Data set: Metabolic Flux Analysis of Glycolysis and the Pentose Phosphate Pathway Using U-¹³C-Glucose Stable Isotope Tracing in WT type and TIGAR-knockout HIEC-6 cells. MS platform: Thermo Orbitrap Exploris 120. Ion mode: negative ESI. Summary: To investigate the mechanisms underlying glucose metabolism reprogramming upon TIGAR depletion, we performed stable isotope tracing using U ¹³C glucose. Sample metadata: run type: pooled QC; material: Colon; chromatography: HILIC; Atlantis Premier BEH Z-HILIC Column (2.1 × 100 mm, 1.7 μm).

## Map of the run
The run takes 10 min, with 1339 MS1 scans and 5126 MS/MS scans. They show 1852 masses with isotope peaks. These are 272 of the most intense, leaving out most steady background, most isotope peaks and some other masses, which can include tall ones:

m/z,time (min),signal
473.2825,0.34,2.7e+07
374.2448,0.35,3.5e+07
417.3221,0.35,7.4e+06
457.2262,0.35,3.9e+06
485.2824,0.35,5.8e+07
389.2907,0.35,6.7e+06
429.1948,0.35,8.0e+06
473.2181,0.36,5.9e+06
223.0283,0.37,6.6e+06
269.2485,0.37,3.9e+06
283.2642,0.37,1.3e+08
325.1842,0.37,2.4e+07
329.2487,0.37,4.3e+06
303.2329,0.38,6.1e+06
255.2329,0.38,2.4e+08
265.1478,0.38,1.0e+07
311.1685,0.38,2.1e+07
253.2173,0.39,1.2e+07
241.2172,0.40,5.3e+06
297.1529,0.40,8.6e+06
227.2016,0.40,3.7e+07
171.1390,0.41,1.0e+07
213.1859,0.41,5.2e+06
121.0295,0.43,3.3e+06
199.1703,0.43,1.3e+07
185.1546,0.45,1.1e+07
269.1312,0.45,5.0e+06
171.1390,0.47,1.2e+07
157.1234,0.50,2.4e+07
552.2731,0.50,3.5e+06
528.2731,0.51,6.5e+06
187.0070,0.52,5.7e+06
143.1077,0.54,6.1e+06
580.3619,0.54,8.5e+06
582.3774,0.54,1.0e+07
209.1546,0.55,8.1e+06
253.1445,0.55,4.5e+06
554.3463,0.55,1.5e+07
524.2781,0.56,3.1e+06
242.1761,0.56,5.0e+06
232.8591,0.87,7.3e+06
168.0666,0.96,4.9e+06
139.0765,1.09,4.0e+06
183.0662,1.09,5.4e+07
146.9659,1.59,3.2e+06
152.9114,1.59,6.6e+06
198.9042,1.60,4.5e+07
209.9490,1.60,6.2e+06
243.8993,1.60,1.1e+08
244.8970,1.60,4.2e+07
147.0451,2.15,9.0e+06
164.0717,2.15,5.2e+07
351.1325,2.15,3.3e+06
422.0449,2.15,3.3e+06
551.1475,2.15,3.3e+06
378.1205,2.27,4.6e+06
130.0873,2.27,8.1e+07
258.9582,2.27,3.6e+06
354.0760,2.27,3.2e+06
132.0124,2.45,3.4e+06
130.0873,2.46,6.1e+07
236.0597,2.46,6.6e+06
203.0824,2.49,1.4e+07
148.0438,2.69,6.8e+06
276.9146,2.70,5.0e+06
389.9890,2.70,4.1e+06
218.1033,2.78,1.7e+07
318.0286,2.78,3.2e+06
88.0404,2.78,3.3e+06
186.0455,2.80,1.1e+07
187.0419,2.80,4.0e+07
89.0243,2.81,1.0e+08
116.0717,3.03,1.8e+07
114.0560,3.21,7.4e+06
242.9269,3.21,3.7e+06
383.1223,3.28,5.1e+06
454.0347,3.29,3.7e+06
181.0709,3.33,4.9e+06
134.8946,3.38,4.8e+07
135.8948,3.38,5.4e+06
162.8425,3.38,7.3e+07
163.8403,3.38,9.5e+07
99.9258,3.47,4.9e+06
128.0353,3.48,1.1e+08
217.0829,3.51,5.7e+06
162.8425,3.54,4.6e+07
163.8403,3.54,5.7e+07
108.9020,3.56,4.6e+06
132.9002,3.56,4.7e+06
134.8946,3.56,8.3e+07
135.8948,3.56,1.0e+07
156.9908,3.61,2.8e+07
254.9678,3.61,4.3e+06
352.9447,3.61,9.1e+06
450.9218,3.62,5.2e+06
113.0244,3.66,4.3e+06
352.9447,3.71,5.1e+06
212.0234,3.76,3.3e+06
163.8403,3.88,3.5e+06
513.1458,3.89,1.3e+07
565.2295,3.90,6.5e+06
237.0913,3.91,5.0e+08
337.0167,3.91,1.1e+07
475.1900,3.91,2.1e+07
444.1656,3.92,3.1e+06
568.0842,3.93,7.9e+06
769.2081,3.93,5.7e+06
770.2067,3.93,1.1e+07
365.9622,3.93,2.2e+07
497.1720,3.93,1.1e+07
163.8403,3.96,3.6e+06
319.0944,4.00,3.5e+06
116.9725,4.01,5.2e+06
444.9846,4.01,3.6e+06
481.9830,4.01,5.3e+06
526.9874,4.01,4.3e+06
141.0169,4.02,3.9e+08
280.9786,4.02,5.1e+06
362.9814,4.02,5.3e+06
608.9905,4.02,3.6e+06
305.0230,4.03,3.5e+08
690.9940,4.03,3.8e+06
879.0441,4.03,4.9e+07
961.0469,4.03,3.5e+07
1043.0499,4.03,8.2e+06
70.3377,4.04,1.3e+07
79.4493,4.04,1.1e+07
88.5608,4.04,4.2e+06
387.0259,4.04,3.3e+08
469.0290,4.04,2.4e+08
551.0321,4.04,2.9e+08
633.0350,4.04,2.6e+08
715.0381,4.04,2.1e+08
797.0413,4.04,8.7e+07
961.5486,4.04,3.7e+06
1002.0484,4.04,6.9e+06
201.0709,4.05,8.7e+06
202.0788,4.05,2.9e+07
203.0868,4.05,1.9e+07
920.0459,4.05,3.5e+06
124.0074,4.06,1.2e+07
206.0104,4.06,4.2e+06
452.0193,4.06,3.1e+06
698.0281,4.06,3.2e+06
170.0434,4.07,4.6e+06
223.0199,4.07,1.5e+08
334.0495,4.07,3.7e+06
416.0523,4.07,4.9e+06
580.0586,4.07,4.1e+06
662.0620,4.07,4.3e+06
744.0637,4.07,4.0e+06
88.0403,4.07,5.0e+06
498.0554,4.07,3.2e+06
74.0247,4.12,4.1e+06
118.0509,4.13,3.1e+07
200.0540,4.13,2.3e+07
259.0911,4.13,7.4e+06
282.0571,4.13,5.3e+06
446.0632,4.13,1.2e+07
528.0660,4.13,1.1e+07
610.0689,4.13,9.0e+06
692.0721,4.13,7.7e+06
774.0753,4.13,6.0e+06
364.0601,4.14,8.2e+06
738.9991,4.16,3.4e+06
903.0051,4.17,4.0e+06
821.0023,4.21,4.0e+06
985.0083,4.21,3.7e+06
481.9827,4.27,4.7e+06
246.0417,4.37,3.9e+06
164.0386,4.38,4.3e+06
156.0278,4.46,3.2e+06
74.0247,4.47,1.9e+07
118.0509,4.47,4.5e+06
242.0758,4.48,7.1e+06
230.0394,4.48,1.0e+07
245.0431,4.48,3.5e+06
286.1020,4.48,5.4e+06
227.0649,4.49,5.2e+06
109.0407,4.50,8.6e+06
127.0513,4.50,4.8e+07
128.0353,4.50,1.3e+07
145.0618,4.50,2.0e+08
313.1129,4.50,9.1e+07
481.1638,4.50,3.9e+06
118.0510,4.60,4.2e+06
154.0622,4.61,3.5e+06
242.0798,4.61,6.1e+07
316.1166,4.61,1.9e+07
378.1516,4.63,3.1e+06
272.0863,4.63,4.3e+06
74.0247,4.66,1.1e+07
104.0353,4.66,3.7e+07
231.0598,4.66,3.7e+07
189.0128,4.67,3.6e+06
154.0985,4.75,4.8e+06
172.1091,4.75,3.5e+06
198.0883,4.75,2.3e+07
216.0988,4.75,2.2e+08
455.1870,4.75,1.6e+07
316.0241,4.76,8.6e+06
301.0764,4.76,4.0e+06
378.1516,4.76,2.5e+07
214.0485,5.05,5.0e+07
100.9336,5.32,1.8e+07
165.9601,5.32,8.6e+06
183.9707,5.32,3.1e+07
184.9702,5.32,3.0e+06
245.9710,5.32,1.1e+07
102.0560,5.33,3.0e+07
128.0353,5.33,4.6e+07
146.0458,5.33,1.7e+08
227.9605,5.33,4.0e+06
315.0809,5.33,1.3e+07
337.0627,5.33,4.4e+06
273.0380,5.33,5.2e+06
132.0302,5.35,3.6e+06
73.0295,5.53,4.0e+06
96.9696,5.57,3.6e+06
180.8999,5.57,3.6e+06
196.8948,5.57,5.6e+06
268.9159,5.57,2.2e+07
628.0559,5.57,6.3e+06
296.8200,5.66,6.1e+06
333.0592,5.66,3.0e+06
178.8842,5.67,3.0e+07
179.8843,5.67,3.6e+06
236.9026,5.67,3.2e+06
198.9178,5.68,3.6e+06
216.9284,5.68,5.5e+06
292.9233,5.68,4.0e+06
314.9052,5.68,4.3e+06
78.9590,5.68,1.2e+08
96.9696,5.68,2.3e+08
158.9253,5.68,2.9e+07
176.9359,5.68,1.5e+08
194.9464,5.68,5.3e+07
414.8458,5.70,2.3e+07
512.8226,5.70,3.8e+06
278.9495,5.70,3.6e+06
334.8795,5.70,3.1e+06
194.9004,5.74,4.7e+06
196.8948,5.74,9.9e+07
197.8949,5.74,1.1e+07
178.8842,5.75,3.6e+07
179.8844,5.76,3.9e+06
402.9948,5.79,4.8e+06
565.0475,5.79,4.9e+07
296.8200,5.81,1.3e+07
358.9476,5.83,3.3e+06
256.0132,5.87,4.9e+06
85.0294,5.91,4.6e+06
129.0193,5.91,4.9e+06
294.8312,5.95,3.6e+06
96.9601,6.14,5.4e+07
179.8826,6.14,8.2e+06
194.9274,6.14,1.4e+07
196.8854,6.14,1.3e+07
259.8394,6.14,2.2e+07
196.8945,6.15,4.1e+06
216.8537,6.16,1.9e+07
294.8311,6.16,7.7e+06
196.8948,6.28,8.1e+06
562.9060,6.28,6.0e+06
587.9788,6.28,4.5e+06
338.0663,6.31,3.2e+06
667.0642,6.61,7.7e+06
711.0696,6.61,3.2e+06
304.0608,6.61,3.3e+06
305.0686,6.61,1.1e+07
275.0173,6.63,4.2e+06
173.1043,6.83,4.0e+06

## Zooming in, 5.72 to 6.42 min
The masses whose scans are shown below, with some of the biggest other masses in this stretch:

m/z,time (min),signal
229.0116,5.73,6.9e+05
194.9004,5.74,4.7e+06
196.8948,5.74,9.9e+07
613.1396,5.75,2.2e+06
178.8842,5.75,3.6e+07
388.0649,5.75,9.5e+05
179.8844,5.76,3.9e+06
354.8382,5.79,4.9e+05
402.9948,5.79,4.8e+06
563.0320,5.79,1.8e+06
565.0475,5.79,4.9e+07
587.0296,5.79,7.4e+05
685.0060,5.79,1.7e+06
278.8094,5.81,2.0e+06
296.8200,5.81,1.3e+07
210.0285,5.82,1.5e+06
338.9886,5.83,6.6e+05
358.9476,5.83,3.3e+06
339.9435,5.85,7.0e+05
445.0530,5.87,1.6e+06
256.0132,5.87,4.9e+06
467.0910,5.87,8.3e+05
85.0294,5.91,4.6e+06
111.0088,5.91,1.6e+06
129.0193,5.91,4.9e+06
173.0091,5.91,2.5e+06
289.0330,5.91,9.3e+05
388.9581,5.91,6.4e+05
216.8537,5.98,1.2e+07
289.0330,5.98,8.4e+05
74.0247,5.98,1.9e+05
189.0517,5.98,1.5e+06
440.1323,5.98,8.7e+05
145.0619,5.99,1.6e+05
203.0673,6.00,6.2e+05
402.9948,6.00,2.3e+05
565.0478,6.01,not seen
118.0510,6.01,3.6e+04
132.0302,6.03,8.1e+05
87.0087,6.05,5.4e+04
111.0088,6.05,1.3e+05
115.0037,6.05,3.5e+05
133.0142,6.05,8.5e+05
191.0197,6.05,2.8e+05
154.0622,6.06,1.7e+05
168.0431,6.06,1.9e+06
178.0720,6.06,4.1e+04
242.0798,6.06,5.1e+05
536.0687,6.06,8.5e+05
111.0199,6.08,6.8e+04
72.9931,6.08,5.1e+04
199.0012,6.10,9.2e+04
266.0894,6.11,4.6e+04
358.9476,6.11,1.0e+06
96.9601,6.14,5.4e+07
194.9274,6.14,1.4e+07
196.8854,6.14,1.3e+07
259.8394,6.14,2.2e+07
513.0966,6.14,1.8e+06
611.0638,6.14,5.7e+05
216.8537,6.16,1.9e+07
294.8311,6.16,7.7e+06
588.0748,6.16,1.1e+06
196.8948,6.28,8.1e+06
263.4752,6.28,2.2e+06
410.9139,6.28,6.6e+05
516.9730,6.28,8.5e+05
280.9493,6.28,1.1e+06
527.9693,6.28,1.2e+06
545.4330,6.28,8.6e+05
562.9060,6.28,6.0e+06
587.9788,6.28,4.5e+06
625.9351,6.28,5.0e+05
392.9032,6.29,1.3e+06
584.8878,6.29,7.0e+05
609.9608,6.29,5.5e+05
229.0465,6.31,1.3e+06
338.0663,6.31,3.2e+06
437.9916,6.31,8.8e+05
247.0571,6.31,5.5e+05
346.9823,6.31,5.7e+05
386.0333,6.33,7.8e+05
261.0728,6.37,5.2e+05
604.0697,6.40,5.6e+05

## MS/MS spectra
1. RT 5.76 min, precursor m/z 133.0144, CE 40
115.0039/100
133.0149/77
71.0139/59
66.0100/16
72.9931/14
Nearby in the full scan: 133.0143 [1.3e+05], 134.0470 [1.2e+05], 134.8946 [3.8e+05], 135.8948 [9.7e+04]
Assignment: Composition C4H5O5-; not identified further.
Peaks: 71.0139 C3H3O2- (CH2O3 lost); 72.9931 C2HO3- (C2H4O2 lost); 115.0039 C4H3O4- (H2O lost); 133.0149 precursor

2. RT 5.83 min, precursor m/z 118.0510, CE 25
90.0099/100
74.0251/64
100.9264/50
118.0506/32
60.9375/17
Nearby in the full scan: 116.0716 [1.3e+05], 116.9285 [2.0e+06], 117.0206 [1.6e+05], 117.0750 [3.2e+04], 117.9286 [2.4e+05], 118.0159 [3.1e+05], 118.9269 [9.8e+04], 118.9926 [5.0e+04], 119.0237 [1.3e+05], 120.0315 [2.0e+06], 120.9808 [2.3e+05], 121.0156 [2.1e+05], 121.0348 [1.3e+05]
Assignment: Composition C4H8NO3-; not identified further.

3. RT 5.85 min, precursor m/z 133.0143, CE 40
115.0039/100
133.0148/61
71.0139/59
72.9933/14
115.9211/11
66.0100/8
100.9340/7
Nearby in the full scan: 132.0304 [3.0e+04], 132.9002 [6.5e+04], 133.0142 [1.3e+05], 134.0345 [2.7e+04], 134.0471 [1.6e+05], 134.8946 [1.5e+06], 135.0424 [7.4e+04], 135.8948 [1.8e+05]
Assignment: Composition C4H5O5-; not identified further.
Peaks: 71.0139 C3H3O2- (CH2O3 lost); 72.9933 C2HO3- (C2H4O2 lost); 115.0039 C4H3O4- (H2O lost); 133.0148 precursor

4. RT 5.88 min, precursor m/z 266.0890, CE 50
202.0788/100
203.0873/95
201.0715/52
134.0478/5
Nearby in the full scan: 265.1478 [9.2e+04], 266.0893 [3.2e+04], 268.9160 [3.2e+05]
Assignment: Ion formula probably C10H12N5O4-. Some main peaks are unassigned, so the spectrum may be mixed.

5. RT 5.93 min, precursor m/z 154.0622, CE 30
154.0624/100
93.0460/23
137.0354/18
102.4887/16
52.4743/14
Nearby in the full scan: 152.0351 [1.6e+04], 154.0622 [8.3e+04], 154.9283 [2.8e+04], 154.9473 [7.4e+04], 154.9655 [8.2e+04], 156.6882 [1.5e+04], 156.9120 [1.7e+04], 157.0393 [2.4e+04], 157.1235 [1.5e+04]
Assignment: Composition C6H8N3O2-; not identified further. Class: Carboxylic acids and derivatives.
Peaks: 93.0460 C5H5N2- (CH3NO2 lost); 137.0354 C6H5N2O2- (NH3 lost); 154.0624 precursor

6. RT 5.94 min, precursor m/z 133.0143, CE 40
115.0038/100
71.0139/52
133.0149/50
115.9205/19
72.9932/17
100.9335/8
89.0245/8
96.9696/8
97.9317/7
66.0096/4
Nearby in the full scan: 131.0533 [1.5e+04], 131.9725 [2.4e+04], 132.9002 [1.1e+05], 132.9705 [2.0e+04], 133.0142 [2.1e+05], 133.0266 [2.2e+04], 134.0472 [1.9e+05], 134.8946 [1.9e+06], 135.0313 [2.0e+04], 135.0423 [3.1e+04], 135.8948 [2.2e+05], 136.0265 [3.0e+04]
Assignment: Composition C4H5O5-; not identified further. A better scan would help confirm this.
Peaks: 71.0139 C3H3O2- (CH2O3 lost); 72.9932 C2HO3- (C2H4O2 lost); 89.0245 C3H5O3- (CO2 lost); 115.0038 C4H3O4- (H2O lost); 133.0149 precursor

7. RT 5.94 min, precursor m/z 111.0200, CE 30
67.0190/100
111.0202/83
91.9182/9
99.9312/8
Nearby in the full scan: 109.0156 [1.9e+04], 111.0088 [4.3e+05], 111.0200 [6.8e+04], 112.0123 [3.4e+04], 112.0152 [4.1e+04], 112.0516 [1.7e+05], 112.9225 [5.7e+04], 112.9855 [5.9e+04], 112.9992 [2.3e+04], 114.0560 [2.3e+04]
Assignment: Ion C4H3N2O2-, likely [M-H]- of C4H4N2O2; structure open. The spectrum may be mixed.

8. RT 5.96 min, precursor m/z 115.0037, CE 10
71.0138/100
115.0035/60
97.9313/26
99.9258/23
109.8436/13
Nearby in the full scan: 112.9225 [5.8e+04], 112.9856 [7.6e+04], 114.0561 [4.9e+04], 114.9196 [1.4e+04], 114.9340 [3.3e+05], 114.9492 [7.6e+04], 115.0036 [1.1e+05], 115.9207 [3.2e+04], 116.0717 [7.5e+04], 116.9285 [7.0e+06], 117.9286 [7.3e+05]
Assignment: Ion C4H3O4-, likely [M-H]- of C4H4O4; structure open.
Possible structures for C4H4O4 [M-H]- (probability): Fumaric acid, O=C(O)C=CC(=O)O 0.37; 3-hydroxy-4-oxobut-2-enoic acid, O=CC(O)=CC(=O)O 0.07; none of these 0.56
Peaks: 71.0138 C3H3O2- (CO2 lost); 115.0035 precursor

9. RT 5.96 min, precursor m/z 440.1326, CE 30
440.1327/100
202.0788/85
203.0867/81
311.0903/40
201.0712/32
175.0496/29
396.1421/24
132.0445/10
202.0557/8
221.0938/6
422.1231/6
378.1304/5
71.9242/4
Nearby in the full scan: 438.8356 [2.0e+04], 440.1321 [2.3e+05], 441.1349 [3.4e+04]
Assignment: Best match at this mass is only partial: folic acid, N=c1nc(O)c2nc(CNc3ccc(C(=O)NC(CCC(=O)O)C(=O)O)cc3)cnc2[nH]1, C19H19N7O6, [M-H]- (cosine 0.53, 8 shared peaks). No formula scored well. Losses from the precursor: CO2 to 396.1421, C5H7NO3 to 311.0903.

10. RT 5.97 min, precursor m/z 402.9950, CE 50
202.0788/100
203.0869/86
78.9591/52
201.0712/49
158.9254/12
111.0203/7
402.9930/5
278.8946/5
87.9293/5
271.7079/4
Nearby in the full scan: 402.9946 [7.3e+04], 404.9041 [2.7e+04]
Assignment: Composition C9H13N2O12P2-; not identified further. Some main peaks are unassigned, so the spectrum may be mixed.

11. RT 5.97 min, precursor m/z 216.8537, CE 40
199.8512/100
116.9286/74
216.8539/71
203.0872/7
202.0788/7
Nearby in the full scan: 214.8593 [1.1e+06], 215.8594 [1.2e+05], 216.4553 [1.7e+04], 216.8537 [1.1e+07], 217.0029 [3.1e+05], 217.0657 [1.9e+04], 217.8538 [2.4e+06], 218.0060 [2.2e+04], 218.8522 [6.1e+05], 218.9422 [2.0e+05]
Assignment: Reads as inorganic or metal-containing ion.

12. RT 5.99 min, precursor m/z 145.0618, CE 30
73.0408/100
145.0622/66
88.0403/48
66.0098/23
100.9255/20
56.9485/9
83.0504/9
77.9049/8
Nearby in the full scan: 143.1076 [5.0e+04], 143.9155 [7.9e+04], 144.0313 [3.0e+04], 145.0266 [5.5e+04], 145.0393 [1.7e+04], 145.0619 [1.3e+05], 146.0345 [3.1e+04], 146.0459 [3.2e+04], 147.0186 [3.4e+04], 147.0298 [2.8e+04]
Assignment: Ion C5H9N2O3-, likely [M-H]- of C5H10N2O3; structure open. Class: Carboxylic acids and derivatives.
Possible structures for C5H10N2O3 [M-H]- (probability): 3-[(2-aminoacetyl)amino]propanoic acid, NCC(=O)NCCC(=O)O 0.13; Glycyl-Alanine, CC(NC(=O)CN)C(=O)O 0.07; none of these 0.80
Peaks: 73.0408 C2H5N2O- (C3H4O2 lost); 88.0403 C3H6NO2- (C2H3NO lost); 145.0622 precursor

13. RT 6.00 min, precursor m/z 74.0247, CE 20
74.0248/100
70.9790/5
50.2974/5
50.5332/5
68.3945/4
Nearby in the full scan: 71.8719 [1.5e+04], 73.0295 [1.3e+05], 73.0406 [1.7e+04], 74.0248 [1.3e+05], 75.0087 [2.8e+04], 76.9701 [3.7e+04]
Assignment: Composition C2H4NO2-; not identified further. Possibly formed in the source.

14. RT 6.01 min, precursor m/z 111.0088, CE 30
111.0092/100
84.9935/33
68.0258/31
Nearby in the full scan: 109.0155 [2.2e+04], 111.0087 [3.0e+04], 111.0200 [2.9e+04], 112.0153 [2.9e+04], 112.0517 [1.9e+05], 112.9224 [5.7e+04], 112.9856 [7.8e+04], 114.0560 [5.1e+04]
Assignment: Ion C5H3O3-, likely [M-H]- of C5H4O3; structure open. A better scan would help confirm this.
Possible structures for C5H4O3 [M-H]- (probability): 3-Furoic acid, O=C(O)c1ccoc1 0.32; 5-oxo-2H-furan-3-carbaldehyde, O=CC1=CC(=O)OC1 0.05; 2-Furoic acid, O=C(O)c1ccco1 0.05; none of these 0.58
Peaks: 84.9935 C3HO3- (C2H2 lost); 111.0092 precursor

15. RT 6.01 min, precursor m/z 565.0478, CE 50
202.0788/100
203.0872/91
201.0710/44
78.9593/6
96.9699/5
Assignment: Ion C15H23N2O17P2-, likely [M-H]- of C15H24N2O17P2; structure open. Class: Pyrimidine nucleotides.
Peaks: 78.9593 O3P-; 96.9699 H2O4P-

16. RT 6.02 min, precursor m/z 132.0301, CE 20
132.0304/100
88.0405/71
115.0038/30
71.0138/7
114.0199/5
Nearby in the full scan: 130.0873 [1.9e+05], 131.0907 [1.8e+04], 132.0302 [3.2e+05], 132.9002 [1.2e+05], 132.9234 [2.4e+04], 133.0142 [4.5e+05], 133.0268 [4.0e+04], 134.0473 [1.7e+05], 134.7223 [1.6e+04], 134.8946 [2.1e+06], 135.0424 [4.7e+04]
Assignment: [M-H]- of C4H7NO4; probably Aspartic acid, NC(CC(=O)O)C(=O)O or a near isomer. Class: Carboxylic acids and derivatives.
Possible structures for C4H7NO4 [M-H]- (probability): Aspartic acid, NC(CC(=O)O)C(=O)O 0.49; none of these 0.51
Peaks: 71.0138 C3H3O2- (CH3NO2 lost); 88.0405 C3H6NO2- (CO2 lost); 114.0199 C4H4NO3- (H2O lost); 115.0038 C4H3O4- (NH3 lost); 132.0304 precursor

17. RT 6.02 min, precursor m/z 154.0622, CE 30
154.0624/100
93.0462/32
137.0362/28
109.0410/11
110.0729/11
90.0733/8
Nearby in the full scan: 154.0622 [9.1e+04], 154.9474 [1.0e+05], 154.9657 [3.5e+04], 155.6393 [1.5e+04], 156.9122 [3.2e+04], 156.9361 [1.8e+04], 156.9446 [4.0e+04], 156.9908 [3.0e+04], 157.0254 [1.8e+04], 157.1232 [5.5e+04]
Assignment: Composition C6H8N3O2-; not identified further. Class: Carboxylic acids and derivatives.
Peaks: 93.0462 C5H5N2- (CH3NO2 lost); 109.0410 C5H5N2O- (CH3NO lost); 110.0729 C5H8N3- (CO2 lost); 137.0362 C6H5N2O2- (NH3 lost); 154.0624 precursor

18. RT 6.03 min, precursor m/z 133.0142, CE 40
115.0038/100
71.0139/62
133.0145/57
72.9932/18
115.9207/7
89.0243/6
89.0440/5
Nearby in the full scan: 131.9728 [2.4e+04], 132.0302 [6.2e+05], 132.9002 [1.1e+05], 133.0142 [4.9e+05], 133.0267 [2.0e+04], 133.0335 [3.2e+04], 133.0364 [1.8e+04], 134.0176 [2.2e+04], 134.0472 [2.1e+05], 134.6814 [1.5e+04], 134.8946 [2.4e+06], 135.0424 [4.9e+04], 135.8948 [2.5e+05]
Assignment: Composition C4H5O5-; not identified further. Class: Hydroxy acids and derivatives.
Peaks: 71.0139 C3H3O2- (CH2O3 lost); 72.9932 C2HO3- (C2H4O2 lost); 89.0243 C3H5O3- (CO2 lost); 115.0038 C4H3O4- (H2O lost); 133.0145 precursor

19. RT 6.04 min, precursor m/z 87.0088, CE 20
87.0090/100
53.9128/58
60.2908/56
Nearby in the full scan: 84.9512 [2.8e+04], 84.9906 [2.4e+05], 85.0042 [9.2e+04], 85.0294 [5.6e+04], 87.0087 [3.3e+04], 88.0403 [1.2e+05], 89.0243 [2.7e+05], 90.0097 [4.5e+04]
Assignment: Ion formula probably C3H3O3-. Another ion of the same compound would help confirm this.

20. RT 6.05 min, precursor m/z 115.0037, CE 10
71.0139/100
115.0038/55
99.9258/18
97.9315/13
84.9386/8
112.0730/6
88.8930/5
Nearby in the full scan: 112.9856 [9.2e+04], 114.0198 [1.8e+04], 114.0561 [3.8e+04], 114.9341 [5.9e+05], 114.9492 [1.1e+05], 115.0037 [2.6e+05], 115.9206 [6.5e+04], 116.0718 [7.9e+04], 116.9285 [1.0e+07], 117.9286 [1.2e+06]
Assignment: Ion C4H3O4-, likely [M-H]- of C4H4O4; structure open. A better scan would help confirm this. The spectrum may be mixed.
Possible structures for C4H4O4 [M-H]- (probability): Fumaric acid, O=C(O)C=CC(=O)O 0.38; 2-oxooxetane-3-carboxylic acid, O=C(O)C1COC1=O 0.07; 2-methyl-3-oxooxirane-2-carboxylic acid, CC1(C(=O)O)OC1=O 0.04; none of these 0.51
Peaks: 71.0139 C3H3O2- (CO2 lost); 115.0038 precursor

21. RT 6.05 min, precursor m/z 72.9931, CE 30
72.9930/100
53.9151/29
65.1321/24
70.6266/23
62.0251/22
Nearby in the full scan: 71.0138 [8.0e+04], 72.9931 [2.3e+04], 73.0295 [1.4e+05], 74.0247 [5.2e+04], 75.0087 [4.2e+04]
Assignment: This mass peaks at the same time as that of scan 1, which has this ion among its fragments, so it may be a piece broken off in the ion source. Without that clue: Composition C2HO3-; not identified further. Possibly formed in the source. The spectrum may be mixed.

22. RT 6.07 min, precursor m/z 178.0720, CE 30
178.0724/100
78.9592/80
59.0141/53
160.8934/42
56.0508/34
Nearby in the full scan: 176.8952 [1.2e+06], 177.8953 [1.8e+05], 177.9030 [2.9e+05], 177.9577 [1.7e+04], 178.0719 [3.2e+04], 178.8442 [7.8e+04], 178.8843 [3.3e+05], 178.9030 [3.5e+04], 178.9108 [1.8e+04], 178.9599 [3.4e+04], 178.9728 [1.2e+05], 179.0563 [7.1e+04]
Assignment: Composition C6H12NO5-; not identified further. The spectrum may be mixed.

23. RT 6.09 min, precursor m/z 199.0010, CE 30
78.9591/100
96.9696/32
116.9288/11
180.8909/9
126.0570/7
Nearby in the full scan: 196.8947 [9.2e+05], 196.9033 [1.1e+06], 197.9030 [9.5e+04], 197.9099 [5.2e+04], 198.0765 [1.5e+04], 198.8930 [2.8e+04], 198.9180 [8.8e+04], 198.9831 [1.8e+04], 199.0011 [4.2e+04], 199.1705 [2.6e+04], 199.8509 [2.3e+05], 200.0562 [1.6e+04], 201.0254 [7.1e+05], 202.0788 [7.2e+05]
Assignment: Ion C4H8O7P-, likely [M-H]- of C4H9O7P; structure open.
Possible structures for C4H9O7P [M-H]- (probability): Erythrose 4-phosphate, O=CC(O)C(O)COP(=O)(O)O 0.21; none of these 0.79
Peaks: 78.9591 O3P- (C4H8O4 lost); 96.9696 H2O4P- (C4H6O3 lost)

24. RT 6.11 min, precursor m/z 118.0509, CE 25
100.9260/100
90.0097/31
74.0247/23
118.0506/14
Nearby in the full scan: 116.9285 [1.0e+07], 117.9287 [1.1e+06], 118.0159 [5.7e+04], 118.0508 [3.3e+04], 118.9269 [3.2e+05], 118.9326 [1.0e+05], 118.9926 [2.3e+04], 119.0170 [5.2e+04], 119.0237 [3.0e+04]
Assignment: Composition C4H8NO3-; not identified further. The spectrum may be mixed.

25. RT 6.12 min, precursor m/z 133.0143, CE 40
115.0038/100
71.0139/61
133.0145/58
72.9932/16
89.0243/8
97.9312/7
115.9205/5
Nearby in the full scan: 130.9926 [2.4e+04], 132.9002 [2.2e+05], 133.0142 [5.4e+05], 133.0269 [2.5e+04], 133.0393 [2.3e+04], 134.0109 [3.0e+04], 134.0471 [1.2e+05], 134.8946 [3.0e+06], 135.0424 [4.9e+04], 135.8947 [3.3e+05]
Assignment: Composition C4H5O5-; not identified further. Class: Hydroxy acids and derivatives.
Peaks: 71.0139 C3H3O2- (CH2O3 lost); 72.9932 C2HO3- (C2H4O2 lost); 89.0243 C3H5O3- (CO2 lost); 115.0038 C4H3O4- (H2O lost); 133.0145 precursor

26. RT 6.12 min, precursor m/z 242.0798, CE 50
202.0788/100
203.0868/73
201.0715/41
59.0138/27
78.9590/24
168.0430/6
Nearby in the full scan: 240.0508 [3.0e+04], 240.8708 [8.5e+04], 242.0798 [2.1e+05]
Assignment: Ion formula probably C7H17NO6P-. The call may need more than this one scan. Some main peaks are unassigned, so the spectrum may be mixed.

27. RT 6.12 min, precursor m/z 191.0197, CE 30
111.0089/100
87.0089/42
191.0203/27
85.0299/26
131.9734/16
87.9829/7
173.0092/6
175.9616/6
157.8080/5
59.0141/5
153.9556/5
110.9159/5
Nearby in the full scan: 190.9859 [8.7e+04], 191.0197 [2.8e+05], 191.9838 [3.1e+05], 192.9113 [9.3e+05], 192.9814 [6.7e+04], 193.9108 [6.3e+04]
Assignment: [M-H]- of C6H8O7, probably Citric acid, O=C(O)CC(O)(CC(=O)O)C(=O)O. Class: Carboxylic acids and derivatives.
Possible structures for C6H8O7 [M-H]- (probability): Citric acid, O=C(O)CC(O)(CC(=O)O)C(=O)O 0.72; none of these 0.28
Peaks: 59.0141 C2H3O2- acetate or sugar cross-ring ion; 85.0299 C4H5O2- (C2H2O5 lost); 87.0089 C3H3O3- (C3H4O4 lost); 111.0089 C5H3O3- (CH4O4 lost); 173.0092 C6H5O6- (H2O lost); 191.0203 precursor

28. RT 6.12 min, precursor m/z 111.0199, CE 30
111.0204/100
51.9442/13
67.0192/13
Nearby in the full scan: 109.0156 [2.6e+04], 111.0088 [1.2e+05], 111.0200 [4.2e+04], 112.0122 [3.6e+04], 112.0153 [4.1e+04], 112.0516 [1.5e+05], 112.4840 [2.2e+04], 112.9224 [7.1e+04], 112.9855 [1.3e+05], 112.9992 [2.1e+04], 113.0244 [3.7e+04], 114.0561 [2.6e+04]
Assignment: Composition C4H3N2O2-; not identified further. A better scan would help confirm this. The spectrum may be mixed.

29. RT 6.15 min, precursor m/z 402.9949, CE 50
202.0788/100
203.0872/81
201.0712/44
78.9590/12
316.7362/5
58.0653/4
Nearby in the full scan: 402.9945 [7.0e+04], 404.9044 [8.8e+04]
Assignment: Composition C9H13N2O12P2-; not identified further. A better scan would help confirm this. Some main peaks are unassigned, so the spectrum may be mixed.

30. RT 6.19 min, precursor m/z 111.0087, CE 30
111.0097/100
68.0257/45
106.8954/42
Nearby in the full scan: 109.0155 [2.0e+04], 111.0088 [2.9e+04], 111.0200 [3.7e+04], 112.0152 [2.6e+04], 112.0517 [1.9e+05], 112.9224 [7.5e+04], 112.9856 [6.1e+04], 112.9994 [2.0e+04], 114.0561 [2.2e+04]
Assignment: Composition C5H3O3-; not identified further. A better scan would help confirm this. The spectrum may be mixed.

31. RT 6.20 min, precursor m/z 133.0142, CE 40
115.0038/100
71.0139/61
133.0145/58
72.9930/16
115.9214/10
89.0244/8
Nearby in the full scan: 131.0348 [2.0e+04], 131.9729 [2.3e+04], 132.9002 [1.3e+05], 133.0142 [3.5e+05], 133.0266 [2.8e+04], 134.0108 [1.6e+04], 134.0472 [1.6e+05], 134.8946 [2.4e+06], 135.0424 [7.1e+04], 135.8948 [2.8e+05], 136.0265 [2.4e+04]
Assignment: Composition C4H5O5-; not identified further. Class: Hydroxy acids and derivatives.
Peaks: 71.0139 C3H3O2- (CH2O3 lost); 72.9930 C2HO3- (C2H4O2 lost); 89.0244 C3H5O3- (CO2 lost); 115.0038 C4H3O4- (H2O lost); 133.0145 precursor

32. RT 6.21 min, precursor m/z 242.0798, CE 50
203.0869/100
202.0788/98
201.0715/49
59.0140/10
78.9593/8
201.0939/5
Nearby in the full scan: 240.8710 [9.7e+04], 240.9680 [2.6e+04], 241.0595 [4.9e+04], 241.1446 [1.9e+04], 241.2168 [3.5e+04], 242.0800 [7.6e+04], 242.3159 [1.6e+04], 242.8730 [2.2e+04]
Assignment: Ion formula probably C7H17NO6P-. The call may need more than this one scan. Some main peaks are unassigned, so the spectrum may be mixed.

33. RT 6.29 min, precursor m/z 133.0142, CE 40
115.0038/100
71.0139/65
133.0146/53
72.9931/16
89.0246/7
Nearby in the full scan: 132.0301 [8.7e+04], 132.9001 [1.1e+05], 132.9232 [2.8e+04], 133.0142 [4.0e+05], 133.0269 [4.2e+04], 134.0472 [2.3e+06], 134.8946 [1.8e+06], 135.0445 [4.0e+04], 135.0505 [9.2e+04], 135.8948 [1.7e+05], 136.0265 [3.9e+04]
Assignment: C4H6O5, seen as [M-H]-. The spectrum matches Malic acid, O=C(O)C(O)CC(=O)O (MSI level 2). Compound class: Organic acids and derivatives / Hydroxy acids and derivatives.
Peaks: 71.0139 C3H3O2- (CH2O3 lost); 72.9931 C2HO3- (C2H4O2 lost); 89.0246 C3H5O3- (CO2 lost); 115.0038 C4H3O4- (H2O lost); 133.0146 precursor

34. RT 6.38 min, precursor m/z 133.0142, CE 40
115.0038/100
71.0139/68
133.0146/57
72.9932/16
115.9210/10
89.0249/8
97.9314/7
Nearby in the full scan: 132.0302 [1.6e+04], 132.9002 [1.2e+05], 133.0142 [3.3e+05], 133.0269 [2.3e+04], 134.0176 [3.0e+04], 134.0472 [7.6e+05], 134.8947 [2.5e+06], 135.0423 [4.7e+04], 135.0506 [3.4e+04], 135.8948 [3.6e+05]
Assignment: Composition C4H5O5-; not identified further.
Peaks: 71.0139 C3H3O2- (CH2O3 lost); 72.9932 C2HO3- (C2H4O2 lost); 89.0249 C3H5O3- (CO2 lost); 115.0038 C4H3O4- (H2O lost); 133.0146 precursor

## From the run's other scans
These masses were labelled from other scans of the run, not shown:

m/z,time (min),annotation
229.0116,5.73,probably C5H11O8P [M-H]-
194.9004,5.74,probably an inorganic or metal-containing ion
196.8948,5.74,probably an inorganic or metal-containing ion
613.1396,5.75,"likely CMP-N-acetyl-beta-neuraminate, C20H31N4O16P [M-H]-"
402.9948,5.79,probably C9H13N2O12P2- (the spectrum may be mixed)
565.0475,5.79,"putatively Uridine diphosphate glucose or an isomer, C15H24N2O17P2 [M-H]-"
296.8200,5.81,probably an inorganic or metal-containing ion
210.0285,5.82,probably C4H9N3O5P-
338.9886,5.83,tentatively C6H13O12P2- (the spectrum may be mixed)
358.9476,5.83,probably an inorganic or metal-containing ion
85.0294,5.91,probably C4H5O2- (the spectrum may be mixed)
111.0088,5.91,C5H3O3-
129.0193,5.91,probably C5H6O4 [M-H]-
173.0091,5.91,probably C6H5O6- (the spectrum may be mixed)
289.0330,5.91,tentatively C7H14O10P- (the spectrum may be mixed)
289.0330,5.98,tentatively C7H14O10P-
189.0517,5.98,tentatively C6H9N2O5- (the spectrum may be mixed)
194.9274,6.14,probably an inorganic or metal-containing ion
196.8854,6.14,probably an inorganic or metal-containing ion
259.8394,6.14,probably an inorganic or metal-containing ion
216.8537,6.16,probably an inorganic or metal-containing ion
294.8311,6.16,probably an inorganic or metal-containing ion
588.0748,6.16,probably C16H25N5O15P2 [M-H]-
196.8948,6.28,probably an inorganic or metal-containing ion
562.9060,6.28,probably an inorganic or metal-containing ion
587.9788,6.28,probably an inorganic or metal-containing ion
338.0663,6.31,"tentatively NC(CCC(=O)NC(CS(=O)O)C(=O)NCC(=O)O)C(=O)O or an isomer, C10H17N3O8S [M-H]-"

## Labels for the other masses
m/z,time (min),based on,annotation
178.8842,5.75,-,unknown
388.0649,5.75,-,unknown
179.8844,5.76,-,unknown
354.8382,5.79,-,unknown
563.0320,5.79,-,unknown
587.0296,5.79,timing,probably [M+Na-2H]- of the molecule that gives 565.0475 (putatively Uridine diphosphate glucose or an isomer)
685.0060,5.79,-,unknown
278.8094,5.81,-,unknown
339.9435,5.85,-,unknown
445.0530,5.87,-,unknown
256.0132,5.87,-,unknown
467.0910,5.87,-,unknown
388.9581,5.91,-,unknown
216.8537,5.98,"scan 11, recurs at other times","probably an inorganic or metal-containing ion (perhaps background, or a peak's tail)"
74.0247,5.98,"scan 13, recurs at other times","probably C2H4NO2- (perhaps background, or a peak's tail)"
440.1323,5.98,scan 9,unknown
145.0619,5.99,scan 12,probably C5H10N2O3 [M-H]-
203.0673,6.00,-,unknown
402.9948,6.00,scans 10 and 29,probably C9H13N2O12P2- (the spectrum may be mixed)
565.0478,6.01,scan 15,"probably C15H24N2O17P2 [M-H]- (not in the survey scan, so doubtful)"
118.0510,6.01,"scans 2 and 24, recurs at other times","probably C4H8NO3- (perhaps background, or a peak's tail)"
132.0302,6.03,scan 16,"likely Aspartic acid or an isomer, C4H7NO4 [M-H]-"
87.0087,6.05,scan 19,tentatively C3H3O3-
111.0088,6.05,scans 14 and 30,probably C5H4O3 [M-H]-
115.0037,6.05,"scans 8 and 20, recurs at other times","probably C4H4O4 [M-H]- (perhaps background, or a peak's tail)"
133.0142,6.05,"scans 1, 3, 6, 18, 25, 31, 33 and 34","putatively Malic acid, C4H6O5 [M-H]-"
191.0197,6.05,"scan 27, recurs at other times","likely Citric acid, C6H8O7 [M-H]- (perhaps background, or a peak's tail)"
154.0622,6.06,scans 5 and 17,C6H8N3O2-
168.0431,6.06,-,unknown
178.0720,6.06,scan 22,probably C6H12NO5- (the spectrum may be mixed)
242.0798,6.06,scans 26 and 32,tentatively C7H17NO6P- (the spectrum may be mixed)
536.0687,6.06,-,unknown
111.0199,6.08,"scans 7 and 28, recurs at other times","probably C4H4N2O2 [M-H]- (the spectrum may be mixed) (perhaps background, or a peak's tail)"
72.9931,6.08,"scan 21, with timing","C2HO3-, probably an in-source fragment of the molecule that gives 133.0142 (putatively Malic acid)"
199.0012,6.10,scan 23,probably C4H9O7P [M-H]-
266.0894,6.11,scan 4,tentatively C10H12N5O4- (the spectrum may be mixed)
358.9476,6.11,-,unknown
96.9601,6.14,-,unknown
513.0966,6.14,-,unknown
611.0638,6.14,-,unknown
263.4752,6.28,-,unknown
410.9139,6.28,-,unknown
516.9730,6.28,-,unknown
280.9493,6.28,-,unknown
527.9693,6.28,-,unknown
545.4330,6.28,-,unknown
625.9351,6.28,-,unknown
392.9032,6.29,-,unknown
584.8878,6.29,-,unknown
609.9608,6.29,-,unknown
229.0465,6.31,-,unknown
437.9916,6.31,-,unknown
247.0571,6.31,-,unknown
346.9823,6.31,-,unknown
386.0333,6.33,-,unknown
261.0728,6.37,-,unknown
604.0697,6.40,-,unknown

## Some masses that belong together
- At 5.79 min, 2 masses probably come from one molecule, putatively Uridine diphosphate glucose or an isomer (C15H24N2O17P2): 565.0475 [M-H]- and 587.0296 [M+Na-2H]-.
- At 6.05 min, 2 masses probably come from one molecule, putatively Malic acid (C4H6O5): 133.0142 [M-H]- and 72.9931 fragment.